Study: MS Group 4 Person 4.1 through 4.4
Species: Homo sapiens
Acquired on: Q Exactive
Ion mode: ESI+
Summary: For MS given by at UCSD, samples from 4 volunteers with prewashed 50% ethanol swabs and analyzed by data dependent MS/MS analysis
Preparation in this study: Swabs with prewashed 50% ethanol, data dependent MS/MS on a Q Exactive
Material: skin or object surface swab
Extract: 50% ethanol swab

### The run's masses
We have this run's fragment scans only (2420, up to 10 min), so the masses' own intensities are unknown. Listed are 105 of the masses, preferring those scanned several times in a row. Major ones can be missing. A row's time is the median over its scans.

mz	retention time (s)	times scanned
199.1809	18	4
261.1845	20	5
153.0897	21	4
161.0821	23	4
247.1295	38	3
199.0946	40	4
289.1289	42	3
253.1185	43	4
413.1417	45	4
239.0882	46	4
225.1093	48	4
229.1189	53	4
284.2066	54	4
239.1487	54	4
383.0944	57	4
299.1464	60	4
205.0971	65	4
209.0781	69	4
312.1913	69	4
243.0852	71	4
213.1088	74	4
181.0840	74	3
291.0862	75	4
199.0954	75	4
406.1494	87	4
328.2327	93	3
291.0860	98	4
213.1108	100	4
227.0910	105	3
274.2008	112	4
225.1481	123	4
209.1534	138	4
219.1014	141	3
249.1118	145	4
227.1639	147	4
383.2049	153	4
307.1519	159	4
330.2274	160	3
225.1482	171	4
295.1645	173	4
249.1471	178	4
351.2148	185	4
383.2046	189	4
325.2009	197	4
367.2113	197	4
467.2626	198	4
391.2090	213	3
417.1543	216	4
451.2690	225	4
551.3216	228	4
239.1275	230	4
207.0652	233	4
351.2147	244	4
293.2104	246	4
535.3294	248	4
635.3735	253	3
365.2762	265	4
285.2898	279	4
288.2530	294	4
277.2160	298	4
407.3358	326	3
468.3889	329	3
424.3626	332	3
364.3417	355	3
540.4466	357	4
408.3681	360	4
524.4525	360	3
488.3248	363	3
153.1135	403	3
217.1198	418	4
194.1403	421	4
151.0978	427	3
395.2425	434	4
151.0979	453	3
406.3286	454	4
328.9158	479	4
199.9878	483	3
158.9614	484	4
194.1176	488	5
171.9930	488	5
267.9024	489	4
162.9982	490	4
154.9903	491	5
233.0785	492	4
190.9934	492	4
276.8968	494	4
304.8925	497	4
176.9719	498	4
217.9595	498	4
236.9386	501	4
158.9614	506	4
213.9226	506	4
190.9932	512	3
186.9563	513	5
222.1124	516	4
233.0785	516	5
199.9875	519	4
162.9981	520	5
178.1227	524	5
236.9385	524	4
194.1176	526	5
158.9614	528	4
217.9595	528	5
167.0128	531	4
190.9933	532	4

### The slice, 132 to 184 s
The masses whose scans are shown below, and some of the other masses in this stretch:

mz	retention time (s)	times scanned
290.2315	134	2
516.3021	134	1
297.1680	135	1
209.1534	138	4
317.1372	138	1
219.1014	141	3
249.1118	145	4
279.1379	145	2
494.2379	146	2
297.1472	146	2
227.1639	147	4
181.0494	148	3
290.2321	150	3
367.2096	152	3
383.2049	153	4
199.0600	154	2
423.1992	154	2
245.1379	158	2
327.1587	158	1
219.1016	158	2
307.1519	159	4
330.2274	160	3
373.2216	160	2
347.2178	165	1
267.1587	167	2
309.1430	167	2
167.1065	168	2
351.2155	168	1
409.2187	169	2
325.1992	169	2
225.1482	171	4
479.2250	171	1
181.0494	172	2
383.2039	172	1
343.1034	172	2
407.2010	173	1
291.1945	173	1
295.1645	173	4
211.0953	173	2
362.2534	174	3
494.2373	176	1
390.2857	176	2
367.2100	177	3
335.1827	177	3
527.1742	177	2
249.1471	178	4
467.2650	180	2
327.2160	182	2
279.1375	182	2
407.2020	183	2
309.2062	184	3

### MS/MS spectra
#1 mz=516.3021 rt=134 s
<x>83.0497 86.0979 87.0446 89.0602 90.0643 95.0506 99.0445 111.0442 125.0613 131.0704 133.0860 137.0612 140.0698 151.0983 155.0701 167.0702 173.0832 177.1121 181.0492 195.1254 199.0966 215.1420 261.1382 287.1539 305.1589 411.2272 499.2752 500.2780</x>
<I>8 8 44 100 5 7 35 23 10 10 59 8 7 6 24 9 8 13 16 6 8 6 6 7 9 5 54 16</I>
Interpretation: Best ion formula, uncertain: C22H46NO12+.
Chance of each structure for C22H42O12 [M+NH4]+: 0.28 OCCOCCOCCOCCOC1COC2C(OCCOCCOCCOCCO)COC12; 0.06 O=C(CCCCC(=O)OCCOCCOCCOCCO)OCCOCCOCCOCCO; 0.03 OCCOCCOCCOCCOCCOC1COC2C(OCCOCCOCCO)COC12 (in silico); 0.63 none of these
Peak assignments: 83.0497 C5H7O+; 87.0446 C4H7O2+; 89.0602 C4H9O2+; 99.0445 C5H7O2+; 111.0442 C6H7O2+; 131.0704 C6H11O3+; 133.0860 C6H13O3+; 155.0701 C8H11O3+; 167.0702 C9H11O3+; 177.1121 C8H17O4+; 181.0492 C9H9O4+; 199.0966 C10H15O4+; 499.2752 C22H43O12+ (NH3 lost)

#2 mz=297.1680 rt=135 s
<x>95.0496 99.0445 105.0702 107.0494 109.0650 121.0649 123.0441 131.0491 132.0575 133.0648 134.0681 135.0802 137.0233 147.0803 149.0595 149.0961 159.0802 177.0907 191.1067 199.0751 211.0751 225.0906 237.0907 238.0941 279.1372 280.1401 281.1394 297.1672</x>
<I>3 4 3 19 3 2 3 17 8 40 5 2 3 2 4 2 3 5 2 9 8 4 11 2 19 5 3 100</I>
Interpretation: Small ions: 149.0961 C10H13O+, 135.0802 C9H11O+, 123.0441 C7H7O2+, 121.0649 C8H9O+, 109.0650 C7H9O+, 107.0494 C7H7O+, 105.0702 C8H9+, 99.0445 C5H7O2+, 95.0496 C6H7O+. Formula: undetermined. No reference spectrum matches.

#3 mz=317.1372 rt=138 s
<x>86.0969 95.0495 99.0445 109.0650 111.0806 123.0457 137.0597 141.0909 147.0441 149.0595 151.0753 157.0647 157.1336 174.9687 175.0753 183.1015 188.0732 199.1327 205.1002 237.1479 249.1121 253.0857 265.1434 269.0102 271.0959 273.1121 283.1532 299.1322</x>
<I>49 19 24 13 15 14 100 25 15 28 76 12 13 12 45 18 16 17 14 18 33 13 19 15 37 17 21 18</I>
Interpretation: Precursor loses C2H6O to 271.0959. Small ions: 157.1336 C8H17N2O+, 141.0909 C8H13O2+, 111.0806 C7H11O+, 109.0650 C7H9O+, 99.0445 C5H7O2+, 95.0495 C6H7O+, 86.0969 C5H12N+. Formula: undetermined. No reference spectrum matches.

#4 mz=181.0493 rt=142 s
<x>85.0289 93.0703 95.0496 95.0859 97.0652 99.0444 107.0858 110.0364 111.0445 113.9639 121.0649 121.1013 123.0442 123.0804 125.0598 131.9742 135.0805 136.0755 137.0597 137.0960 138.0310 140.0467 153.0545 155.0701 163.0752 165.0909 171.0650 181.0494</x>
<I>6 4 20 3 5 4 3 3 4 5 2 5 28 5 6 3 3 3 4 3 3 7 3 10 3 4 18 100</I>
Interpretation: The ion is C9H9O4+. May be an in-source fragment.
Peak assignments: 85.0289 C4H5O2+ (C5H4O2 lost); 93.0703 C7H9+ (C2O4 lost); 95.0496 C6H7O+ (C3H2O3 lost); 97.0652 C6H9O+ (C3O3 lost); 99.0444 C5H7O2+ (C4H2O2 lost); 110.0364 C6H6O2+•; 111.0445 C6H7O2+ (C3H2O2 lost); 123.0442 C7H7O2+ (C2H2O2 lost); 125.0598 C7H9O2+ (C2O2 lost); 137.0597 C8H9O2+ (CO2 lost); 138.0310 C7H6O3+•; 140.0467 C7H8O3+•; 153.0545 C8H9O3+ (CO lost); 181.0494 C9H9O4+ (precursor)

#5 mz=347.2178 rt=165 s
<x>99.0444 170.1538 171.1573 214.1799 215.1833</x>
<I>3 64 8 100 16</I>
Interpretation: Small ions: 170.1538 C10H20NO+. Candidate ion formulas, none certain: C16H31N2O6+, score 0.17. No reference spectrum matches.

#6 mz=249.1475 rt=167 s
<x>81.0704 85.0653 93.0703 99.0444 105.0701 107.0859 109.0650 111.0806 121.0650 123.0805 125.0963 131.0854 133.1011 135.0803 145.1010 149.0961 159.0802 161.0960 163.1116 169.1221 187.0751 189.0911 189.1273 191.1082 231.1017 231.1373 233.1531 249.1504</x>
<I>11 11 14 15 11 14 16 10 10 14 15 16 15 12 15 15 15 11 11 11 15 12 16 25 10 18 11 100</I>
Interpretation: Precursor loses H2O to 231.1373, C2H4O2 to 189.1273. Small ions: 169.1221 C10H17O2+, 163.1116 C11H15O+, 149.0961 C10H13O+, 145.1010 C11H13+, 135.0803 C9H11O+, 133.1011 C10H13+, 131.0854 C10H11+, 125.0963 C8H13O+, 123.0805 C8H11O+, 121.0650 C8H9O+, 111.0806 C7H11O+, 109.0650 C7H9O+, 107.0859 C8H11+, 105.0701 C8H9+, 99.0444 C5H7O2+, 93.0703 C7H9+, 85.0653 C5H9O+, 81.0704 C6H9+. Formula: undetermined. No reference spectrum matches.

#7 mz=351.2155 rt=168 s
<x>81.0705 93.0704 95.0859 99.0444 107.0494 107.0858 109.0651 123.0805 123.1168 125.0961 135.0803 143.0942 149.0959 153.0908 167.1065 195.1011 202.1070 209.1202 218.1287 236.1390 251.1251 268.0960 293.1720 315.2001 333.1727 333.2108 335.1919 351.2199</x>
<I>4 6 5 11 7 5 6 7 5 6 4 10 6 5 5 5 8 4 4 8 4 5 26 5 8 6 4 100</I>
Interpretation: Small ions: 149.0959 C10H13O+, 135.0803 C9H11O+, 125.0961 C8H13O+, 123.1168 C9H15+, 123.0805 C8H11O+, 109.0651 C7H9O+, 107.0858 C8H11+, 107.0494 C7H7O+, 99.0444 C5H7O2+, 95.0859 C7H11+, 93.0704 C7H9+, 81.0705 C6H9+. Formula: undetermined. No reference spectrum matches.

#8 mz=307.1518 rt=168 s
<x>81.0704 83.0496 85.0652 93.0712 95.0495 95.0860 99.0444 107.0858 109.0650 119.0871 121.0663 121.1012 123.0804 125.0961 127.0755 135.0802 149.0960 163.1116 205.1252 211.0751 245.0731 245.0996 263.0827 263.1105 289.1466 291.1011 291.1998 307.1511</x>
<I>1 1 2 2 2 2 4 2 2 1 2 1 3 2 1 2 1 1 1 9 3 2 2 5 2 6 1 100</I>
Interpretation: Best ion formula, uncertain: C15H24NaO5+. A better scan would help confirm this.

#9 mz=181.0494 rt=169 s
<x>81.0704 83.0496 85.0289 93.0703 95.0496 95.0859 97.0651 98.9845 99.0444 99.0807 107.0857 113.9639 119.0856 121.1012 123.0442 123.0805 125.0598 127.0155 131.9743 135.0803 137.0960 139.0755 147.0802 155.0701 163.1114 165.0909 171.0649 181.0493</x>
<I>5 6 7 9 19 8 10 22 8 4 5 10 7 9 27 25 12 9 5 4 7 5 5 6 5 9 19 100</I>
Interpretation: Tentatively Syringic acid, COc1cc(C(=O)O)cc(OC)c1O or a related isomer (C9H10O5, [M+H-H2O]+).

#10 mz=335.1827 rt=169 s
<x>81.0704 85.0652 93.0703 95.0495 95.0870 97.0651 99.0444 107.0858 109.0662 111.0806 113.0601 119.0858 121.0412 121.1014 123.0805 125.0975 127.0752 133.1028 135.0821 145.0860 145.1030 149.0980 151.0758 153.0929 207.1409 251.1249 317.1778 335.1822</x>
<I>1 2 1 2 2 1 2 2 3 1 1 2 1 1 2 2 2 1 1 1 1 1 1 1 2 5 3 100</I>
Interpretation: Likely formula C17H28O5 ([M+Na]+, ion C17H28NaO5+). Another ion of the same compound would help confirm this.
Peak assignments: 81.0704 C6H9+; 85.0652 C5H9O+; 93.0703 C7H9+; 95.0495 C6H7O+; 97.0651 C6H9O+; 99.0444 C5H7O2+; 107.0858 C8H11+; 111.0806 C7H11O+; 113.0601 C6H9O2+; 119.0858 C9H11+; 121.1014 C9H13+; 123.0805 C8H11O+; 127.0752 C7H11O2+; 145.0860 C7H13O3+; 151.0758 C9H11O2+; 251.1249 C12H20NaO4+ (C5H8O lost); 335.1822 C17H28NaO5+ (precursor)

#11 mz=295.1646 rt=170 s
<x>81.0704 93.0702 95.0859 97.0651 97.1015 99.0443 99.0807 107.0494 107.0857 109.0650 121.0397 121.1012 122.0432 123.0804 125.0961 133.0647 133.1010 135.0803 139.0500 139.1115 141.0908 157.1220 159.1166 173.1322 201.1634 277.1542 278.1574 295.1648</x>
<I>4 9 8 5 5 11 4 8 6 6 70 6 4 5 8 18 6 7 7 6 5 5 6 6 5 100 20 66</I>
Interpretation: Reads as metal adduct ion.

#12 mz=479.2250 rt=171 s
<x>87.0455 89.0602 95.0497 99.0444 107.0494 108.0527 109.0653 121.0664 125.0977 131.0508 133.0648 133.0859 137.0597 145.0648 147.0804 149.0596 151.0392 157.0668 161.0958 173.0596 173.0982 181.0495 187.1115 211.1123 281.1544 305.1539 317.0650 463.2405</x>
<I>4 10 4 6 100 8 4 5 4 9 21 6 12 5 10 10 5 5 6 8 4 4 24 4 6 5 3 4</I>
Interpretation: Tentatively OCC1OC(OC(CCc2ccc(O)cc2)CC(O)CCc2ccc(O)cc2)C(O)C(O)C1O or a related isomer (C25H34O9, [M+H]+).
Chance of each structure for C25H34O9 [M+H]+: 0.19 OCC1OC(OC(CCc2ccc(O)cc2)CC(O)CCc2ccc(O)cc2)C(O)C(O)C1O; 0.81 none of these
Peak assignments: 89.0602 C4H9O2+; 95.0497 C6H7O+; 99.0444 C5H7O2+; 107.0494 C7H7O+; 133.0648 C9H9O+; 133.0859 C6H13O3+; 137.0597 C8H9O2+; 145.0648 C10H9O+; 147.0804 C10H11O+; 149.0596 C9H9O2+; 151.0392 C8H7O3+; 161.0958 C11H13O+; 173.0596 C11H9O2+; 187.1115 C13H15O+; 211.1123 C15H15O+; 281.1544 C19H21O2+

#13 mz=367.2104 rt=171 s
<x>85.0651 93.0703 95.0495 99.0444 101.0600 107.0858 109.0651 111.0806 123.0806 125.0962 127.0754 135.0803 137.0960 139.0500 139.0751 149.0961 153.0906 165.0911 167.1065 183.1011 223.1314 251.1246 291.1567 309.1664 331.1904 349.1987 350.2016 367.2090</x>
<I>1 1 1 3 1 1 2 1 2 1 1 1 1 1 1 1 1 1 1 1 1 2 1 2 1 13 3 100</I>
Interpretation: Best ion formula, uncertain: C18H32NaO6+. A better scan would help confirm this.
Peak assignments: 85.0651 C5H9O+; 93.0703 C7H9+; 95.0495 C6H7O+; 99.0444 C5H7O2+; 101.0600 C5H9O2+; 107.0858 C8H11+; 109.0651 C7H9O+; 111.0806 C7H11O+; 123.0806 C8H11O+; 125.0962 C8H13O+; 127.0754 C7H11O2+; 135.0803 C9H11O+; 137.0960 C9H13O+; 139.0751 C8H11O2+; 149.0961 C10H13O+; 153.0906 C9H13O2+; 165.0911 C10H13O2+; 167.1065 C10H15O2+; 183.1011 C10H15O3+; 223.1314 C11H20NaO3+; 251.1246 C12H20NaO4+; 291.1567 C15H24NaO4+ (C3H8O2 lost); 309.1664 C15H26NaO5+ (C3H6O lost); 349.1987 C18H30NaO5+ (H2O lost); 367.2090 C18H32NaO6+ (precursor)

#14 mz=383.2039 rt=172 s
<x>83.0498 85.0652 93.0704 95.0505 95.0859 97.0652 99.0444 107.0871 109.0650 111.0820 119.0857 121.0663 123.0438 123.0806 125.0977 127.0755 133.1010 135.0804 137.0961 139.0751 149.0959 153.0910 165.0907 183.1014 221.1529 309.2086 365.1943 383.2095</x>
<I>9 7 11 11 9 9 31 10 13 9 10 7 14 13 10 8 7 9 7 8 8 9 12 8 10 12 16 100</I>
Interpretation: Precursor loses H2O to 365.1943. Candidate ion formulas, none certain: C18H32NaO7+, score 0.67. Top candidate: [M+Na]+ of C18H32O7. If C18H32NaO7+: fragments: 365.1943 C18H30NaO6+, 221.1529 C14H21O2+, 183.1014 C10H15O3+, 165.0907 C10H13O2+, 153.0910 C9H13O2+, 149.0959 C10H13O+, 139.0751 C8H11O2+, 137.0961 C9H13O+, 135.0804 C9H11O+, 133.1010 C10H13+, 127.0755 C7H11O2+, 123.0806 C8H11O+, 123.0438 C7H7O2+, 119.0857 C9H11+, 109.0650 C7H9O+, 99.0444 C5H7O2+, 97.0652 C6H9O+, 95.0859 C7H11+, 93.0704 C7H9+, 85.0652 C5H9O+, 83.0498 C5H7O+. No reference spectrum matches.

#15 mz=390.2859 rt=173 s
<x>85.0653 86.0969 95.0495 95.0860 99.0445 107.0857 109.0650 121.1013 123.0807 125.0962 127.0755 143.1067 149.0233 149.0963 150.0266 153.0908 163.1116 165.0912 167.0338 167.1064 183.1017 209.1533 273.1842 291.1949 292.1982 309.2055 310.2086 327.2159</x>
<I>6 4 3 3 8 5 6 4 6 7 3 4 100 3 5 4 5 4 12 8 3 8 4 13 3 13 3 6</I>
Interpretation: Small ions: 125.0962 C8H13O+, 123.0807 C8H11O+, 109.0650 C7H9O+, 99.0445 C5H7O2+, 85.0653 C5H9O+. Formula: undetermined. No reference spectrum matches.

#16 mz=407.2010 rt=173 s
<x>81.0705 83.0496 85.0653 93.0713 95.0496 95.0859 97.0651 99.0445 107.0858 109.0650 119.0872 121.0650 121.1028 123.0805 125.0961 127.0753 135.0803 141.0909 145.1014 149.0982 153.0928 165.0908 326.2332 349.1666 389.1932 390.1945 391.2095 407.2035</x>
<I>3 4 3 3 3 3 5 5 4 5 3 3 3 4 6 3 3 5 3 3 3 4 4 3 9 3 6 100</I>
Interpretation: Small ions: 145.1014 C11H13+, 141.0909 C8H13O2+, 135.0803 C9H11O+, 127.0753 C7H11O2+, 125.0961 C8H13O+, 123.0805 C8H11O+, 121.0650 C8H9O+, 109.0650 C7H9O+, 107.0858 C8H11+, 99.0445 C5H7O2+, 97.0651 C6H9O+, 95.0859 C7H11+, 95.0496 C6H7O+, 85.0653 C5H9O+, 83.0496 C5H7O+, 81.0705 C6H9+. Formula: undetermined. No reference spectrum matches.

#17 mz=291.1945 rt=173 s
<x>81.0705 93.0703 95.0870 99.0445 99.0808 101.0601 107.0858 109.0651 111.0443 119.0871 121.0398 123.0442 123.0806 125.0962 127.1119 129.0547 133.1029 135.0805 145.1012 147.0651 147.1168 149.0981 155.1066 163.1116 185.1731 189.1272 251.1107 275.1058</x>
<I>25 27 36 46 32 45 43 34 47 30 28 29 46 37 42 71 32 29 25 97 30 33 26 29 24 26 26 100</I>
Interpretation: Small ions: 163.1116 C11H15O+, 155.1066 C9H15O2+, 147.1168 C11H15+, 145.1012 C11H13+, 135.0805 C9H11O+, 129.0547 C6H9O3+, 127.1119 C8H15O+, 125.0962 C8H13O+, 123.0806 C8H11O+, 123.0442 C7H7O2+, 111.0443 C6H7O2+, 109.0651 C7H9O+, 107.0858 C8H11+, 101.0601 C5H9O2+, 99.0808 C6H11O+, 99.0445 C5H7O2+, 93.0703 C7H9+, 81.0705 C6H9+. Formula: undetermined. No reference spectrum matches.

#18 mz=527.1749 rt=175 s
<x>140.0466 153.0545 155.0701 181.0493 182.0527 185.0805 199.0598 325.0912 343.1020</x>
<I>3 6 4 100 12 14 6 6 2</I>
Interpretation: Tentatively COc1cc(C(=O)OCC2OC(Oc3cc(OC)c(OC)c(OC)c3)C(O)C(O)C2O)cc(OC)c1O or a related isomer (C24H30O13, [M+H]+). Class: Tannins.
Chance of each structure for C24H30O13 [M+H]+: 0.12 COc1cc(C(=O)OCC2OC(Oc3cc(OC)c(OC)c(OC)c3)C(O)C(O)C2O)cc(OC)c1O; 0.04 COc1cc(OC)c(OC2OC(COC(=O)c3cc(OC)c(O)c(OC)c3)C(O)C(O)C2O)c(OC)c1 (in silico); 0.84 none of these
Peak assignments: 153.0545 C8H9O3+; 181.0493 C9H9O4+; 185.0805 C9H13O4+; 199.0598 C9H11O5+; 325.0912 C15H17O8+

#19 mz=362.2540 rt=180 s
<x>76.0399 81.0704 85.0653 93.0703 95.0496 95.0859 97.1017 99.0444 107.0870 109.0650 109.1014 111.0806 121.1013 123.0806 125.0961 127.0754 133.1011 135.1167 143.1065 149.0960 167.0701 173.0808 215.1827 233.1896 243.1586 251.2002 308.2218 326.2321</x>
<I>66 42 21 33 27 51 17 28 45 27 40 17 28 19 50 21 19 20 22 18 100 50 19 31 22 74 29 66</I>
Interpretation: Likely formula C18H35NO6 ([M+H]+, ion C18H36NO6+). Class: Carboxylic acids and derivatives. A better scan would help confirm this.
Chance of each structure for C18H35NO6 [M+H]+: 0.13 O=C(O)CNC(=O)CCCCCCCC(O)C(O)CCCCCCO (in silico); 0.87 none of these
Peak assignments: 76.0399 C2H6NO2+; 81.0704 C6H9+; 85.0653 C5H9O+; 93.0703 C7H9+; 95.0496 C6H7O+; 95.0859 C7H11+; 97.1017 C7H13+; 99.0444 C5H7O2+; 109.0650 C7H9O+; 109.1014 C8H13+; 111.0806 C7H11O+; 121.1013 C9H13+; 123.0806 C8H11O+; 125.0961 C8H13O+; 127.0754 C7H11O2+; 133.1011 C10H13+; 135.1167 C10H15+; 143.1065 C8H15O2+; 149.0960 C10H13O+; 167.0701 C9H11O3+; 173.0808 C8H13O4+; 233.1896 C16H25O+; 243.1586 C13H23O4+; 251.2002 C16H27O2+; 308.2218 C18H30NO3+ (3 H2O lost); 326.2321 C18H32NO4+ (2 H2O lost)

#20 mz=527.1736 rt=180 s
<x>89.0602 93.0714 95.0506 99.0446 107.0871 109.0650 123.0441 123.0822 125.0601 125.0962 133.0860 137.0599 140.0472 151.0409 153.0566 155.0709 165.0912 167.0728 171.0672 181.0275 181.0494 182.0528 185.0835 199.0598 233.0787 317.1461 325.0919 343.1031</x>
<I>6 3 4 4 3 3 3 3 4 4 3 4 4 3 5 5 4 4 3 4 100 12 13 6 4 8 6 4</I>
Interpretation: Tentatively COc1cc(C(=O)OCC2OC(Oc3cc(OC)c(OC)c(OC)c3)C(O)C(O)C2O)cc(OC)c1O or a related isomer (C24H30O13, [M+H]+). Class: Tannins.
Chance of each structure for C24H30O13 [M+H]+: 0.12 COc1cc(C(=O)OCC2OC(Oc3cc(OC)c(OC)c(OC)c3)C(O)C(O)C2O)cc(OC)c1O; 0.04 COc1cc(OC)c(OC2OC(COC(=O)c3cc(OC)c(O)c(OC)c3)C(O)C(O)C2O)c(OC)c1 (in silico); 0.84 none of these
Peak assignments: 89.0602 C4H9O2+; 137.0599 C8H9O2+; 155.0709 C8H11O3+; 181.0494 C9H9O4+; 199.0598 C9H11O5+; 325.0919 C15H17O8+

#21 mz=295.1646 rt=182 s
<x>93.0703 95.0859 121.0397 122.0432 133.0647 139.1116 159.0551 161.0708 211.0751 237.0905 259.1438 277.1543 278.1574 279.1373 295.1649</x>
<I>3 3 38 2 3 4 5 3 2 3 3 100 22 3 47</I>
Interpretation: Best ion formula, uncertain: C15H23N2O4+. A better scan would help confirm this.
Peak assignments: 121.0397 C6H5N2O+; 139.1116 C9H15O+; 159.0551 C9H7N2O+; 277.1543 C15H21N2O3+ (H2O lost); 295.1649 C15H23N2O4+ (precursor)

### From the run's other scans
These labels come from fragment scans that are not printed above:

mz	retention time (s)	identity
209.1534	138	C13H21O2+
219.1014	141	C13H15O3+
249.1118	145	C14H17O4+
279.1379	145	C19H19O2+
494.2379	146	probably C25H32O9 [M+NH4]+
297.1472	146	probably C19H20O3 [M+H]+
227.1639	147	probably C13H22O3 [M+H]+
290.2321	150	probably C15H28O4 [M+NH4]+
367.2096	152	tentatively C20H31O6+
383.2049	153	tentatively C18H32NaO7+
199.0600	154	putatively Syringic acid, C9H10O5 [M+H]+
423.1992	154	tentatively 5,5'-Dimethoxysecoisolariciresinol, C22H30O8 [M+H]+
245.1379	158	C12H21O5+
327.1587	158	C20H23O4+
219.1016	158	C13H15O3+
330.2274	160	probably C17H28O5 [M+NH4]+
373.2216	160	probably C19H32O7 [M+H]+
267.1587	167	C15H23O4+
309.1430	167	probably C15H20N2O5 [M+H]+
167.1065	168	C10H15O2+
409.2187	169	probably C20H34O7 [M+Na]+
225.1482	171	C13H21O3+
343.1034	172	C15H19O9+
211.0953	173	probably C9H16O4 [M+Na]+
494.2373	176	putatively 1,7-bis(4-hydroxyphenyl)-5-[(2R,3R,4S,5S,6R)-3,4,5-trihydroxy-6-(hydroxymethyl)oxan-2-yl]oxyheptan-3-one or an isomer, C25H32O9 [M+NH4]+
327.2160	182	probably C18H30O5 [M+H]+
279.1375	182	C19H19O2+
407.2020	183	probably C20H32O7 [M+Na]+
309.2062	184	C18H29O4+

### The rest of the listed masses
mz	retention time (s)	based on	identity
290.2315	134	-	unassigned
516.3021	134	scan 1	tentatively C22H46NO12+
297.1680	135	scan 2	unassigned
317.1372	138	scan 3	unassigned
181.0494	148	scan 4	C9H9O4+
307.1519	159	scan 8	tentatively C15H24NaO5+
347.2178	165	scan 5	unassigned
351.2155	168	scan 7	unassigned
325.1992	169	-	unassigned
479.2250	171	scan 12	tentatively OCC1OC(OC(CCc2ccc(O)cc2)CC(O)CCc2ccc(O)cc2)C(O)C(O)C1O or an isomer, C25H34O9 [M+H]+
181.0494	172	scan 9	tentatively Syringic acid or an isomer, C9H10O5 [M+H-H2O]+
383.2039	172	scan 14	unassigned
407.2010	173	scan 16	unassigned
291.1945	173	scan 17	unassigned
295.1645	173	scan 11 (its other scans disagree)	probably a metal adduct ion
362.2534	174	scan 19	probably C18H35NO6 [M+H]+
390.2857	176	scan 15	unassigned
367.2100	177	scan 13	tentatively C18H32NaO6+
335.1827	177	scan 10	probably C17H28O5 [M+Na]+
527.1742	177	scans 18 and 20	tentatively COc1cc(C(=O)OCC2OC(Oc3cc(OC)c(OC)c(OC)c3)C(O)C(O)C2O)cc(OC)c1O or an isomer, C24H30O13 [M+H]+
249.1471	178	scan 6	unassigned
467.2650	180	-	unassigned